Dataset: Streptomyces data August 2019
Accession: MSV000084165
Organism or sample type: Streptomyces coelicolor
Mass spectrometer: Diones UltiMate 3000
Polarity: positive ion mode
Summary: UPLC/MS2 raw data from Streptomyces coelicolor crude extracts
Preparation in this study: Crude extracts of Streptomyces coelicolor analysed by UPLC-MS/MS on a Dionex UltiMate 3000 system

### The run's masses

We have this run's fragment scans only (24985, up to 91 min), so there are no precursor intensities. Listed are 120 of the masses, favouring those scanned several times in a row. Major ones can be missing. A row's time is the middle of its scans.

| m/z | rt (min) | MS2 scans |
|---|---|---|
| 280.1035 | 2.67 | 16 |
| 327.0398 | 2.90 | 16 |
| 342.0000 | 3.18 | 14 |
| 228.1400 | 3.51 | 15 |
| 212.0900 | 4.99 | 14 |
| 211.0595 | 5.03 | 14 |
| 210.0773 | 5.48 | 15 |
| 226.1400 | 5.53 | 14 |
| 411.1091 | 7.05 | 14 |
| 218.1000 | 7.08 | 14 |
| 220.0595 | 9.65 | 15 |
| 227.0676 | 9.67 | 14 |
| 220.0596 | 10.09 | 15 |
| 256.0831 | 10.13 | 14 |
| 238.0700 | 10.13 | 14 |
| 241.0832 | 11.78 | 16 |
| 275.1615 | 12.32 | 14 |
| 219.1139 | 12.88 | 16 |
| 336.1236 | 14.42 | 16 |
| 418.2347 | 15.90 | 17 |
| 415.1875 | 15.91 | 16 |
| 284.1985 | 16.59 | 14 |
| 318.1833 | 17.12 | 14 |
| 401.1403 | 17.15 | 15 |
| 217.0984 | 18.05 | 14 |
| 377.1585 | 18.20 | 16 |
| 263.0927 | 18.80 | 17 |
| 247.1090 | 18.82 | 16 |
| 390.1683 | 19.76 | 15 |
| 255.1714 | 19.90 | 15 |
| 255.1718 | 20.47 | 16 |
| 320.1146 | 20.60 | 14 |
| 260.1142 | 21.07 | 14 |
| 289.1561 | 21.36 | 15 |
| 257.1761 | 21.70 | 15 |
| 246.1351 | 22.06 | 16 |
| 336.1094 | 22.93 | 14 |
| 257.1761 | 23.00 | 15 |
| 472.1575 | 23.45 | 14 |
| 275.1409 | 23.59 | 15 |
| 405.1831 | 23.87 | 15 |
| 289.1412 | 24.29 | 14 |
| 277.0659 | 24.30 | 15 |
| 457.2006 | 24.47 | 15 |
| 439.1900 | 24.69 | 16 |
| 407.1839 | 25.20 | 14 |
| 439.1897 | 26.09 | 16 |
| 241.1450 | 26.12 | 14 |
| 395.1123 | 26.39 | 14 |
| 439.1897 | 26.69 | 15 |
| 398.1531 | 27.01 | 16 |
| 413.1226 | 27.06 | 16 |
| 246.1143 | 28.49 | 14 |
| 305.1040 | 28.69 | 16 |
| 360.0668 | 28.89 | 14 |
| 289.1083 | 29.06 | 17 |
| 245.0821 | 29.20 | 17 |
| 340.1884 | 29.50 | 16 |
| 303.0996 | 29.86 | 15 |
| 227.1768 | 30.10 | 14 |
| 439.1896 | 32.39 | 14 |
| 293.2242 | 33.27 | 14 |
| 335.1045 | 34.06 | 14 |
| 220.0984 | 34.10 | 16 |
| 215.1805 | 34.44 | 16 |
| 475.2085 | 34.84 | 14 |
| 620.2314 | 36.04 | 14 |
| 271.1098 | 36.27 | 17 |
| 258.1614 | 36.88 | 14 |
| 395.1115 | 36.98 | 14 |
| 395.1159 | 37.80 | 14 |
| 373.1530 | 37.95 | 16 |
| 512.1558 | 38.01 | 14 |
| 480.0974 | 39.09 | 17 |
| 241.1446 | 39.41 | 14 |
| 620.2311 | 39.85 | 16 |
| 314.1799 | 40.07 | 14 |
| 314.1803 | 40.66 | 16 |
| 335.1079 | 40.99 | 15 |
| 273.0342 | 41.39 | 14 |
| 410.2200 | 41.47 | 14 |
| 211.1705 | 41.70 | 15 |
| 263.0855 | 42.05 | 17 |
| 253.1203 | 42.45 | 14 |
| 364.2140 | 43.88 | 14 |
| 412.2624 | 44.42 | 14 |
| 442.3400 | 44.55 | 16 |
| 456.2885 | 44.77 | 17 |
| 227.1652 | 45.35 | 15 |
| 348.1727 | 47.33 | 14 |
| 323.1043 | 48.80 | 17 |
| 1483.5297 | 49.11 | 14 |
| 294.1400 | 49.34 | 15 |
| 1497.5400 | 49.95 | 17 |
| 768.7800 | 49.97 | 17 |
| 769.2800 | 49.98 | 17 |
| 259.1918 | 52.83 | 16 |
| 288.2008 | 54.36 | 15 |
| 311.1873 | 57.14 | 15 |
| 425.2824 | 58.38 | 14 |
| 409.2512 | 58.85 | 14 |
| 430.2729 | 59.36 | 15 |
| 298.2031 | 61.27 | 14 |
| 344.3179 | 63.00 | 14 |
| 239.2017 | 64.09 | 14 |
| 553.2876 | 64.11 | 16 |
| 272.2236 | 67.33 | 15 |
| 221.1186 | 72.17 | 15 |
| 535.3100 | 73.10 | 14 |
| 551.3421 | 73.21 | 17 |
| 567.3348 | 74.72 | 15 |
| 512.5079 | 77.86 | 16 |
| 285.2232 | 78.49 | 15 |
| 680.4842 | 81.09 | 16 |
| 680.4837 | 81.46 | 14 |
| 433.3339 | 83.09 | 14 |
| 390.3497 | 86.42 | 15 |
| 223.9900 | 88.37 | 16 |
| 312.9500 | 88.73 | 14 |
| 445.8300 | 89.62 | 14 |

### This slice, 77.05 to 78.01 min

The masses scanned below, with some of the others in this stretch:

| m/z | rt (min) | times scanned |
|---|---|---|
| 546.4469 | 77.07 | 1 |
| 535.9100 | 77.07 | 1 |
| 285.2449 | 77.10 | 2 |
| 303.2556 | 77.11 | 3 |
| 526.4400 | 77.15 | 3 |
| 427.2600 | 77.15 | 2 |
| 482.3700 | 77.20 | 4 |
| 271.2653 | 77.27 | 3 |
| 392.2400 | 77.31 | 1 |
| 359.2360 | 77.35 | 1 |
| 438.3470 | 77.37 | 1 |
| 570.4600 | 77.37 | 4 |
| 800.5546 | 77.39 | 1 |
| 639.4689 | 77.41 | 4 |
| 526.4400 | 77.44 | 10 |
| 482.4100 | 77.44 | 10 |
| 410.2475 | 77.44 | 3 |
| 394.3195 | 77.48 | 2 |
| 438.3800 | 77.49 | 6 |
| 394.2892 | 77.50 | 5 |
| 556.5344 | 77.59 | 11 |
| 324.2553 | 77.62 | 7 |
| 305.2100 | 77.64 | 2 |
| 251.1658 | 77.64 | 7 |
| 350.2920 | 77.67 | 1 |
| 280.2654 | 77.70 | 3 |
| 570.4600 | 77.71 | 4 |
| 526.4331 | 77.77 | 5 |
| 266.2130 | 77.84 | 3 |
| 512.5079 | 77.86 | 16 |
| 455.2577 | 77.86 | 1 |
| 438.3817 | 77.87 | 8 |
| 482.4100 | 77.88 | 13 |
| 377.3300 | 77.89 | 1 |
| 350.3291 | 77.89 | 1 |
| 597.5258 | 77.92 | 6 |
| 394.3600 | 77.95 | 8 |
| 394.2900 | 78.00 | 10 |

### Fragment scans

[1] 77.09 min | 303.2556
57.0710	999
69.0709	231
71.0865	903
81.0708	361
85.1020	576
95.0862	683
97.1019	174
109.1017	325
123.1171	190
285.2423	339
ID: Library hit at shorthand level: MG 14:0 | C17H34O4 | [M+H]+.
Annotated peaks:
  57.0710 C4H9+
  69.0709 C5H9+
  71.0865 C5H11+
  81.0708 C6H9+
  85.1020 C6H13+
  95.0862 C7H11+
  97.1019 C7H13+
  109.1017 C8H13+
  123.1171 C9H15+
  285.2423 C17H33O3+ (H2O lost)

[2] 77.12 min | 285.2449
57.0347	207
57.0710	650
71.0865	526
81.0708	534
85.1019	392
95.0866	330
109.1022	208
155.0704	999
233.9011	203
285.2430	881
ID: Elutes with scan 1, and the two masses fit one molecule, C17H34O4, as [M+H]+ there and [M+H-H2O]+ here. The ion is then C17H33O3+.
Annotated peaks:
  57.0710 C4H9+
  71.0865 C5H11+
  81.0708 C6H9+
  85.1019 C6H13+
  95.0866 C7H11+
  109.1022 C8H13+
  285.2430 C17H33O3+ precursor

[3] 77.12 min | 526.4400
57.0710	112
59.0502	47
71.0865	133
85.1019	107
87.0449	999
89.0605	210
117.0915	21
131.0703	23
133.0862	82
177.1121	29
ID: Fragments with one fitting formula: 89.0605 C4H9O2+, 87.0449 C4H7O2+, 85.1019 C6H13+, 71.0865 C5H11+. Possible markers: 89.0605 (polyethylene glycol unit).

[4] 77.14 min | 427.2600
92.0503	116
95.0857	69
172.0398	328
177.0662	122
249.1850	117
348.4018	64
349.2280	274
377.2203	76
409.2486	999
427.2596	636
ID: Best ion formula, uncertain: C25H35N2O4+. (p = 0.80).
Annotated peaks:
  92.0503 C6H6N+
  95.0857 C7H11+
  172.0398 C10H6NO2+
  177.0662 C9H9N2O2+
  249.1850 C16H25O2+
  349.2280 C23H29N2O+ (C2H6O3 lost)
  409.2486 C25H33N2O3+ (H2O lost)
  427.2596 C25H35N2O4+ precursor

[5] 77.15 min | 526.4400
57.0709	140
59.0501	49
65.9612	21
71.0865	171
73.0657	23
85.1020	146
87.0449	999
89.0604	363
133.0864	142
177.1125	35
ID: Fragments with one fitting formula: 133.0864 C6H13O3+, 89.0604 C4H9O2+, 87.0449 C4H7O2+, 85.1020 C6H13+, 71.0865 C5H11+, 57.0709 C4H9+. Possible markers: 89.0604 (polyethylene glycol unit).

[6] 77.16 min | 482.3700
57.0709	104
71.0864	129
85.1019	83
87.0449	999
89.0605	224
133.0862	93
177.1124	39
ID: [M+NH4]+ of C24H48O8; a weak lead is CCCCCCCCCCOCCOCCOCCOCCOCCOCCOC(C)=O or something close to it. (p = 0.69).
Annotated peaks:
  57.0709 C4H9+
  71.0864 C5H11+
  85.1019 C6H13+
  87.0449 C4H7O2+
  89.0605 C4H9O2+
  133.0862 C6H13O3+

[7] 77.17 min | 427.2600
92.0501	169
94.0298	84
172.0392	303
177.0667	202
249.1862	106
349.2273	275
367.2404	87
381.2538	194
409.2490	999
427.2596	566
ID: Best ion formula, uncertain: C25H35N2O4+. (p = 0.80).
Annotated peaks:
  92.0501 C6H6N+
  94.0298 C5H4NO+
  172.0392 C10H6NO2+
  177.0667 C9H9N2O2+
  249.1862 C16H25O2+
  349.2273 C23H29N2O+ (C2H6O3 lost)
  367.2404 C23H31N2O2+ (C2H4O2 lost)
  381.2538 C24H33N2O2+ (CH2O2 lost)
  409.2490 C25H33N2O3+ (H2O lost)
  427.2596 C25H35N2O4+ precursor

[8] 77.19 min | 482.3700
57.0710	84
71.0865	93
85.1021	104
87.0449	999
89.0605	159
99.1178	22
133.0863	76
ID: [M+NH4]+ of C24H48O8; a weak lead is CCCCCCCCCCOCCOCCOCCOCCOCCOCCOC(C)=O or something close to it. (p = 0.69).
Annotated peaks:
  57.0710 C4H9+
  71.0865 C5H11+
  85.1021 C6H13+
  87.0449 C4H7O2+
  89.0605 C4H9O2+
  133.0863 C6H13O3+

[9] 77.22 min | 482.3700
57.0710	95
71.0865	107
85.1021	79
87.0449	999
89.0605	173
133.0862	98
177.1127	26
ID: [M+NH4]+ of C24H48O8; a weak lead is CCCCCCCCCCOCCOCCOCCOCCOCCOCCOC(C)=O or something close to it. (p = 0.69).
Annotated peaks:
  57.0710 C4H9+
  71.0865 C5H11+
  85.1021 C6H13+
  87.0449 C4H7O2+
  89.0605 C4H9O2+
  133.0862 C6H13O3+

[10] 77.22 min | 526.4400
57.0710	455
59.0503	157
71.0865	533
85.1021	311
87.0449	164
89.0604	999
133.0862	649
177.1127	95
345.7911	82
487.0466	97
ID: Fragments with one fitting formula: 89.0604 C4H9O2+, 87.0449 C4H7O2+, 85.1021 C6H13+, 71.0865 C5H11+. Possible markers: 89.0604 (polyethylene glycol unit).

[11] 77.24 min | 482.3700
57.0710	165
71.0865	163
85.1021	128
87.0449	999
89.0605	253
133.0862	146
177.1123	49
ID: [M+NH4]+ of C24H48O8; a weak lead is CCCCCCCCCCOCCOCCOCCOCCOCCOCCOC(C)=O or something close to it. (p = 0.69).
Annotated peaks:
  57.0710 C4H9+
  71.0865 C5H11+
  85.1021 C6H13+
  87.0449 C4H7O2+
  89.0605 C4H9O2+
  133.0862 C6H13O3+
  177.1123 C8H17O4+

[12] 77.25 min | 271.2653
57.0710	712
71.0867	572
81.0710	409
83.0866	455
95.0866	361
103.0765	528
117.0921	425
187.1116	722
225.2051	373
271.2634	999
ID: Likely formula C17H34O2 ([M+H]+, ion C17H35O2+). A better scan would help confirm this. (p = 0.92).
Annotated peaks:
  57.0710 C4H9+
  71.0867 C5H11+
  81.0710 C6H9+
  83.0866 C6H11+
  95.0866 C7H11+
  103.0765 C5H11O2+
  117.0921 C6H13O2+
  271.2634 C17H35O2+ precursor

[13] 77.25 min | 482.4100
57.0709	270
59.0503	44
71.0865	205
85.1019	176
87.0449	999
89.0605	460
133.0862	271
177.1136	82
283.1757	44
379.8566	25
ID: Best ion formula, uncertain: C25H56NO7+. A better scan would help confirm this. (p = 0.63).
Annotated peaks:
  57.0709 C4H9+
  71.0865 C5H11+
  85.1019 C6H13+
  87.0449 C4H7O2+
  283.1757 C12H27O7+
Possible structures for C25H52O7 [M+NH4]+ (probability):
  CCCCCCCCCCCCCOCCOCCOCCOCCOCCOCCO, p=19%
  CC(C)CCCCCCCCCCOCCOCCOCCOCCOCCOCCO, p=6%
  other, p=75%

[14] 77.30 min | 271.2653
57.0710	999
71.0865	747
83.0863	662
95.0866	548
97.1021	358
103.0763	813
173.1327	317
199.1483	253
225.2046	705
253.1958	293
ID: Tentative formulas, best first: C17H35O2+, score 0.72. Top candidate: [M+H]+ of C17H34O2. If C17H35O2+: fragment formulas: 103.0763 C5H11O2+, 97.1021 C7H13+, 95.0866 C7H11+, 83.0863 C6H11+, 71.0865 C5H11+, 57.0710 C4H9+.

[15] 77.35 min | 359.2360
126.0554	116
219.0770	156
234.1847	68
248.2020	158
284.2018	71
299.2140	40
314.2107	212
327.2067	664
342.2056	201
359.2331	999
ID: Best ion formula, uncertain: C21H31N2O3+. (p = 0.64).
Annotated peaks:
  126.0554 C6H8NO2+
  219.0770 C11H11N2O3+
  234.1847 C15H24NO+
  248.2020 C16H26NO+
  284.2018 C19H26NO+ (C2H5NO2 lost)
  299.2140 C19H27N2O+ (C2H4O2 lost)
  314.2107 C20H28NO2+ (CH3NO lost)
  327.2067 C20H27N2O2+ (CH4O lost)
  342.2056 C21H28NO3+ (NH3 lost)
  359.2331 C21H31N2O3+ precursor

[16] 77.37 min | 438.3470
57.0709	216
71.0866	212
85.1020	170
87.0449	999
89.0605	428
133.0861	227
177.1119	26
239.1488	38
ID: [M+NH4]+ of C22H44O7; a weak lead is CCCCCCCCCCOCCOCCOCCOCCOCCOC(C)=O or something close to it. (p = 0.68).
Annotated peaks:
  57.0709 C4H9+
  71.0866 C5H11+
  85.1020 C6H13+
  87.0449 C4H7O2+
  89.0605 C4H9O2+
  133.0861 C6H13O3+

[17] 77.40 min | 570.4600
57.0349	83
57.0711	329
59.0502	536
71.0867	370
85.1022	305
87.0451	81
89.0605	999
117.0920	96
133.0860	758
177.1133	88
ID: [M+NH4]+ of C29H60O9; a weak lead is CCCCCCCCCCCCCOCCOCCOCCOCCOCCOCCOCCOCCO or something close to it. (p = 0.52).
Annotated peaks:
  59.0502 C3H7O+
  71.0867 C5H11+
  85.1022 C6H13+
  87.0451 C4H7O2+
  89.0605 C4H9O2+
  117.0920 C6H13O2+
  133.0860 C6H13O3+
  177.1133 C8H17O4+

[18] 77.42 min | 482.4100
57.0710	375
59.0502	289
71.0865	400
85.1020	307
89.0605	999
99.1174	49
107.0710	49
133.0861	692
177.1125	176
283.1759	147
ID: Likely formula C25H52O7 ([M+NH4]+, ion C25H56NO7+). (p = 0.97).
Annotated peaks:
  57.0710 C4H9+
  59.0502 C3H7O+
  71.0865 C5H11+
  85.1020 C6H13+
  99.1174 C7H15+
  107.0710 C4H11O3+
  283.1759 C12H27O7+

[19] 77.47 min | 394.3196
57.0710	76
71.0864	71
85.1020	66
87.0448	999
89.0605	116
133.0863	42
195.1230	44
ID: Likely formula C20H40O6 ([M+NH4]+, ion C20H44NO6+). (p = 0.97).
Annotated peaks:
  57.0710 C4H9+
  71.0864 C5H11+
  85.1020 C6H13+
  87.0448 C4H7O2+
  89.0605 C4H9O2+
  133.0863 C6H13O3+
  195.1230 C8H19O5+
Possible structures for C20H40O6 [M+NH4]+ (probability):
  2-[2-[2-(2-decoxyethoxy)ethoxy]ethoxy]ethyl acetate, CCCCCCCCCCOCCOCCOCCOCCOC(C)=O, p=21%
  other, p=79%

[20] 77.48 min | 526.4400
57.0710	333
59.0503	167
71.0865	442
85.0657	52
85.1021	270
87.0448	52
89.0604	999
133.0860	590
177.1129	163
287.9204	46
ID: Fragments with one fitting formula: 89.0604 C4H9O2+, 87.0448 C4H7O2+, 85.1021 C6H13+, 85.0657 C5H9O+, 71.0865 C5H11+. Possible markers: 89.0604 (polyethylene glycol unit).

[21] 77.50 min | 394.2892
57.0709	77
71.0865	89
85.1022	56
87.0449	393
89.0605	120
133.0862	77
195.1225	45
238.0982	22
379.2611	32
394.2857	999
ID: Fragments with one fitting formula: 89.0605 C4H9O2+, 87.0449 C4H7O2+, 85.1022 C6H13+, 71.0865 C5H11+, 57.0709 C4H9+. Possible markers: 89.0605 (polyethylene glycol unit).

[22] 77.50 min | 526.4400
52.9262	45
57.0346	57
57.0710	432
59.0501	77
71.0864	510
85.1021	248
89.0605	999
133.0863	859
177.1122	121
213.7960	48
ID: Fragments with one fitting formula: 89.0605 C4H9O2+, 85.1021 C6H13+, 71.0864 C5H11+, 59.0501 C3H7O+, 57.0710 C4H9+, 57.0346 C3H5O+. Possible markers: 89.0605 (polyethylene glycol unit).

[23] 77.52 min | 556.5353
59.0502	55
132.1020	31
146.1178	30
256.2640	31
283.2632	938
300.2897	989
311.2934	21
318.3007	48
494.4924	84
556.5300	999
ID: Best ion formula, uncertain: C34H70NO4+. (p = 0.73).
Annotated peaks:
  59.0502 C3H7O+
  283.2632 C18H35O2+
  300.2897 C18H38NO2+
  318.3007 C18H40NO3+
  494.4924 C32H64NO2+ (C2H6O2 lost)
  556.5300 C34H70NO4+ precursor

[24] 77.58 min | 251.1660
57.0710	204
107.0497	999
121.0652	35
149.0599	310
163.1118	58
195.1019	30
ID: Likely formula C15H22O3 ([M+H]+, ion C15H23O3+). (p = 1.00).
Annotated peaks:
  57.0710 C4H9+
  107.0497 C7H7O+
  149.0599 C9H9O2+
  163.1118 C11H15O+ (C4H8O2 lost)
Possible structures for C15H22O3 [M+H]+ (probability):
  ethyl 3-(3-tert-butyl-4-hydroxyphenyl)propanoate, CCOC(=O)CCc1ccc(O)c(C(C)(C)C)c1 (in silico), p=16%
  other, p=84%

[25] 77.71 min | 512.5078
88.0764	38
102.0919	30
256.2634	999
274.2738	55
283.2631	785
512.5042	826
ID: Ion formula C32H66NO3+; adduct and structure open. (p = 0.99).
Annotated peaks:
  256.2634 C16H34NO+
  274.2738 C16H36NO2+
  283.2631 C18H35O2+
  512.5042 C32H66NO3+ precursor

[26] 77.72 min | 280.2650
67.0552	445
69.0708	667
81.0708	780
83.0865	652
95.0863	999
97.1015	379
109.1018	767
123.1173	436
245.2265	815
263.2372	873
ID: A weak lead: FA 18:2 amide, C18H33NO, [M+H]+. (p = 0.66).
Annotated peaks:
  67.0552 C5H7+
  69.0708 C5H9+
  81.0708 C6H9+
  83.0865 C6H11+
  95.0863 C7H11+
  97.1015 C7H13+
  109.1018 C8H13+
  123.1173 C9H15+
  245.2265 C18H29+ (H2O + NH3 lost)
  263.2372 C18H31O+ (NH3 lost)

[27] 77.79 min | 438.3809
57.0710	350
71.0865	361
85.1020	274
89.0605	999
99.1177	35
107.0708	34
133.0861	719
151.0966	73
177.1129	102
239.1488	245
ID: Likely formula C23H48O6 ([M+NH4]+, ion C23H52NO6+). (p = 0.98).
Annotated peaks:
  57.0710 C4H9+
  71.0865 C5H11+
  85.1020 C6H13+
  151.0966 C6H15O4+
  239.1488 C10H23O6+

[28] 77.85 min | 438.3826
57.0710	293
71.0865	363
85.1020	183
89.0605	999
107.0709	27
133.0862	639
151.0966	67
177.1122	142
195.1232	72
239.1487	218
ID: Likely formula C23H48O6 ([M+NH4]+, ion C23H52NO6+). (p = 0.97).
Annotated peaks:
  57.0710 C4H9+
  71.0865 C5H11+
  85.1020 C6H13+
  151.0966 C6H15O4+
  195.1232 C8H19O5+
  239.1487 C10H23O6+

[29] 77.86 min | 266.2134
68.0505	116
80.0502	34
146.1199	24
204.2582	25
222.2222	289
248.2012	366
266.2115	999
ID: Likely formula C16H27NO2 ([M+H]+, ion C16H28NO2+). (p = 0.98).
Annotated peaks:
  68.0505 C4H6N+
  80.0502 C5H6N+
  222.2222 C15H28N+ (CO2 lost)
  248.2012 C16H26NO+ (H2O lost)
  266.2115 C16H28NO2+ precursor

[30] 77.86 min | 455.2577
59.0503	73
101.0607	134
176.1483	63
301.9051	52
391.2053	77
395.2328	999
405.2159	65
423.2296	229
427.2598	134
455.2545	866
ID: Best ion formula, uncertain: C26H35N2O5+. (p = 0.73).
Annotated peaks:
  59.0503 C3H7O+
  101.0607 C5H9O2+
  395.2328 C24H31N2O3+ (C2H4O2 lost)
  423.2296 C25H31N2O4+ (CH4O lost)
  427.2598 C25H35N2O4+ (CO lost)
  455.2545 C26H35N2O5+ precursor

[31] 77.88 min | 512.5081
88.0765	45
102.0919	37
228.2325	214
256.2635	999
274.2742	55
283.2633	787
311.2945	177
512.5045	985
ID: Ion formula C32H66NO3+; adduct and structure open. (p = 0.99).
Annotated peaks:
  88.0765 C4H10NO+
  228.2325 C14H30NO+
  256.2635 C16H34NO+
  274.2742 C16H36NO2+
  283.2633 C18H35O2+
  311.2945 C20H39O2+
  512.5045 C32H66NO3+ precursor

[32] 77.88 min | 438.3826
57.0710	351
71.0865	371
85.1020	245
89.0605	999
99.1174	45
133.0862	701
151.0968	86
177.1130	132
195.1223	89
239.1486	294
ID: Likely formula C23H48O6 ([M+NH4]+, ion C23H52NO6+). (p = 0.98).
Annotated peaks:
  57.0710 C4H9+
  71.0865 C5H11+
  85.1020 C6H13+
  99.1174 C7H15+
  151.0968 C6H15O4+
  195.1223 C8H19O5+
  239.1486 C10H23O6+

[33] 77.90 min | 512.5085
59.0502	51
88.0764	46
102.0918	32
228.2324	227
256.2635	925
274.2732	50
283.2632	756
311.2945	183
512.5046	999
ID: Ion formula C32H66NO3+; adduct and structure open. (p = 0.99).
Annotated peaks:
  59.0502 C3H7O+
  88.0764 C4H10NO+
  228.2324 C14H30NO+
  256.2635 C16H34NO+
  283.2632 C18H35O2+
  311.2945 C20H39O2+
  512.5046 C32H66NO3+ precursor

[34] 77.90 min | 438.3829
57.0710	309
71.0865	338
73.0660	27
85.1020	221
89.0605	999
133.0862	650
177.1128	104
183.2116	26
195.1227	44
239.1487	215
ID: Likely formula C23H48O6 ([M+NH4]+, ion C23H52NO6+). (p = 0.98). Likely class: Organooxygen compounds.
Annotated peaks:
  57.0710 C4H9+
  71.0865 C5H11+
  85.1020 C6H13+
  195.1227 C8H19O5+
  239.1487 C10H23O6+

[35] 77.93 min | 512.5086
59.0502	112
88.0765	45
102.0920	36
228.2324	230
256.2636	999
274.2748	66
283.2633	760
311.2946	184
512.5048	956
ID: Ion formula C32H66NO3+; adduct and structure open. (p = 0.99).
Annotated peaks:
  59.0502 C3H7O+
  88.0765 C4H10NO+
  228.2324 C14H30NO+
  256.2636 C16H34NO+
  274.2748 C16H36NO2+
  283.2633 C18H35O2+
  311.2946 C20H39O2+
  512.5048 C32H66NO3+ precursor

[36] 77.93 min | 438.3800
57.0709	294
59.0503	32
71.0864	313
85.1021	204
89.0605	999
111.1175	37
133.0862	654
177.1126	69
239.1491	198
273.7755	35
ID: Likely formula C23H48O6 ([M+NH4]+, ion C23H52NO6+). (p = 0.97). Likely class: Organooxygen compounds.
Annotated peaks:
  57.0709 C4H9+
  71.0864 C5H11+
  85.1021 C6H13+
  239.1491 C10H23O6+

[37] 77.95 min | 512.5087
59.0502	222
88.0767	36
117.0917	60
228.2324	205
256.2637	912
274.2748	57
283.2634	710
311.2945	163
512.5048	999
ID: Ion formula C32H66NO3+; adduct and structure open. (p = 0.99).
Annotated peaks:
  59.0502 C3H7O+
  117.0917 C6H13O2+
  228.2324 C14H30NO+
  256.2637 C16H34NO+
  274.2748 C16H36NO2+
  283.2634 C18H35O2+
  311.2945 C20H39O2+
  512.5048 C32H66NO3+ precursor

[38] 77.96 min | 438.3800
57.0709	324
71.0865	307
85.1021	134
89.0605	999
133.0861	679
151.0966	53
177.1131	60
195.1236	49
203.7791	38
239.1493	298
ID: Likely formula C23H48O6 ([M+NH4]+, ion C23H52NO6+). (p = 0.91).
Annotated peaks:
  57.0709 C4H9+
  71.0865 C5H11+
  85.1021 C6H13+
  151.0966 C6H15O4+
  195.1236 C8H19O5+
  239.1493 C10H23O6+

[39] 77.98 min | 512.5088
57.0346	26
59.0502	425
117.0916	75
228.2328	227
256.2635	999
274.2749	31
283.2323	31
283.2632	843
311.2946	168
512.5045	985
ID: Ion formula C32H66NO3+; adduct and structure open. (p = 0.99).
Annotated peaks:
  59.0502 C3H7O+
  117.0916 C6H13O2+
  228.2328 C14H30NO+
  256.2635 C16H34NO+
  283.2632 C18H35O2+
  311.2946 C20H39O2+
  512.5045 C32H66NO3+ precursor

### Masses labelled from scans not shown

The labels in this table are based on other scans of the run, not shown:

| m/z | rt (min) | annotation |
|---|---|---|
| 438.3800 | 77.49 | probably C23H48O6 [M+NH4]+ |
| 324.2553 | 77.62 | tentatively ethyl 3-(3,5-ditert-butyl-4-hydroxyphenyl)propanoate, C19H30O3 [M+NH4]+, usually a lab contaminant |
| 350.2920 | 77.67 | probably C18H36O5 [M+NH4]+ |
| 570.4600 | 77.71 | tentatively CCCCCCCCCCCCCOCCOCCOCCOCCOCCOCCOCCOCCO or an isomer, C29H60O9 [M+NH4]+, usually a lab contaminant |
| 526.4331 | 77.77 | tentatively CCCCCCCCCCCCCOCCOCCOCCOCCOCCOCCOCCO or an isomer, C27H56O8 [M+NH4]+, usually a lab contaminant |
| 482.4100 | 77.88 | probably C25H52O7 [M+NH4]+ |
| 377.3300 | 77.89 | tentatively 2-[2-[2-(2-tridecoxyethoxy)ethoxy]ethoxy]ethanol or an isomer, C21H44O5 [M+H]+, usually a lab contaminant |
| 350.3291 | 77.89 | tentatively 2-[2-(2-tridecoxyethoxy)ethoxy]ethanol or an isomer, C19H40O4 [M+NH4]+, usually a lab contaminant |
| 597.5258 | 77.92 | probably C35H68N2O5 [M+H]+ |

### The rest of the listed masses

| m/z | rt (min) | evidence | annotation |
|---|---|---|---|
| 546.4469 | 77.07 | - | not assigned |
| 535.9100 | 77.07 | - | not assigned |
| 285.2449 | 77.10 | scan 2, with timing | probably [M+H-H2O]+ of the molecule that gives 303.2556 (putatively MG 14:0) |
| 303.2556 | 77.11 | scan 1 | putatively MG 14:0, C17H34O4 [M+H]+ |
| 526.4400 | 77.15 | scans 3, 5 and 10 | not assigned |
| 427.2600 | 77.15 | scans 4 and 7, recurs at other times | tentatively C25H35N2O4+ (perhaps background, or a peak's tail) |
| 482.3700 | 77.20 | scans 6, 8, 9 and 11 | tentatively CCCCCCCCCCOCCOCCOCCOCCOCCOCCOC(C)=O or an isomer, C24H48O8 [M+NH4]+, usually a lab contaminant |
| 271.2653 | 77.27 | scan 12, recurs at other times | probably C17H34O2 [M+H]+ (perhaps background, or a peak's tail) |
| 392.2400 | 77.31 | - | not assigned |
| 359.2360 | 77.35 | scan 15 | tentatively C21H31N2O3+ |
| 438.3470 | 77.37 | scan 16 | tentatively CCCCCCCCCCOCCOCCOCCOCCOCCOC(C)=O or an isomer, C22H44O7 [M+NH4]+, usually a lab contaminant |
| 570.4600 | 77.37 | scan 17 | tentatively CCCCCCCCCCCCCOCCOCCOCCOCCOCCOCCOCCOCCO or an isomer, C29H60O9 [M+NH4]+, usually a lab contaminant |
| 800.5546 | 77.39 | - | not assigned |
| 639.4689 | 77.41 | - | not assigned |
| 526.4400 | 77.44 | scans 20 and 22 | not assigned |
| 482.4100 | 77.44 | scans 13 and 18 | probably C25H52O7 [M+NH4]+ |
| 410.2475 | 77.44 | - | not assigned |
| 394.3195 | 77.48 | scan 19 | probably C20H40O6 [M+NH4]+ |
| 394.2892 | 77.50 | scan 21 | not assigned |
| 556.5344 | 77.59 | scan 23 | tentatively C34H70NO4+ |
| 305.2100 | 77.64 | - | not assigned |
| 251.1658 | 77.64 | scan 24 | probably C15H22O3 [M+H]+ |
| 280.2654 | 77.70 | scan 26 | tentatively FA 18:2 amide, C18H33NO [M+H]+ |
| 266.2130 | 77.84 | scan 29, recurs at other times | probably C16H27NO2 [M+H]+ (perhaps background, or a peak's tail) |
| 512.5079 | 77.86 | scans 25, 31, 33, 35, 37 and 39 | C32H66NO3+ |
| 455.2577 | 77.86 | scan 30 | tentatively C26H35N2O5+ |
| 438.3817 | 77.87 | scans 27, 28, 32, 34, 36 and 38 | probably C23H48O6 [M+NH4]+ |
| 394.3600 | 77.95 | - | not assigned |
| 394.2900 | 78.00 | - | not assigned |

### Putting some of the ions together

- At 77.11 min, 2 masses probably come from one molecule, putatively MG 14:0 (C17H34O4): 303.2556 [M+H]+ and 285.2449 [M+H-H2O]+.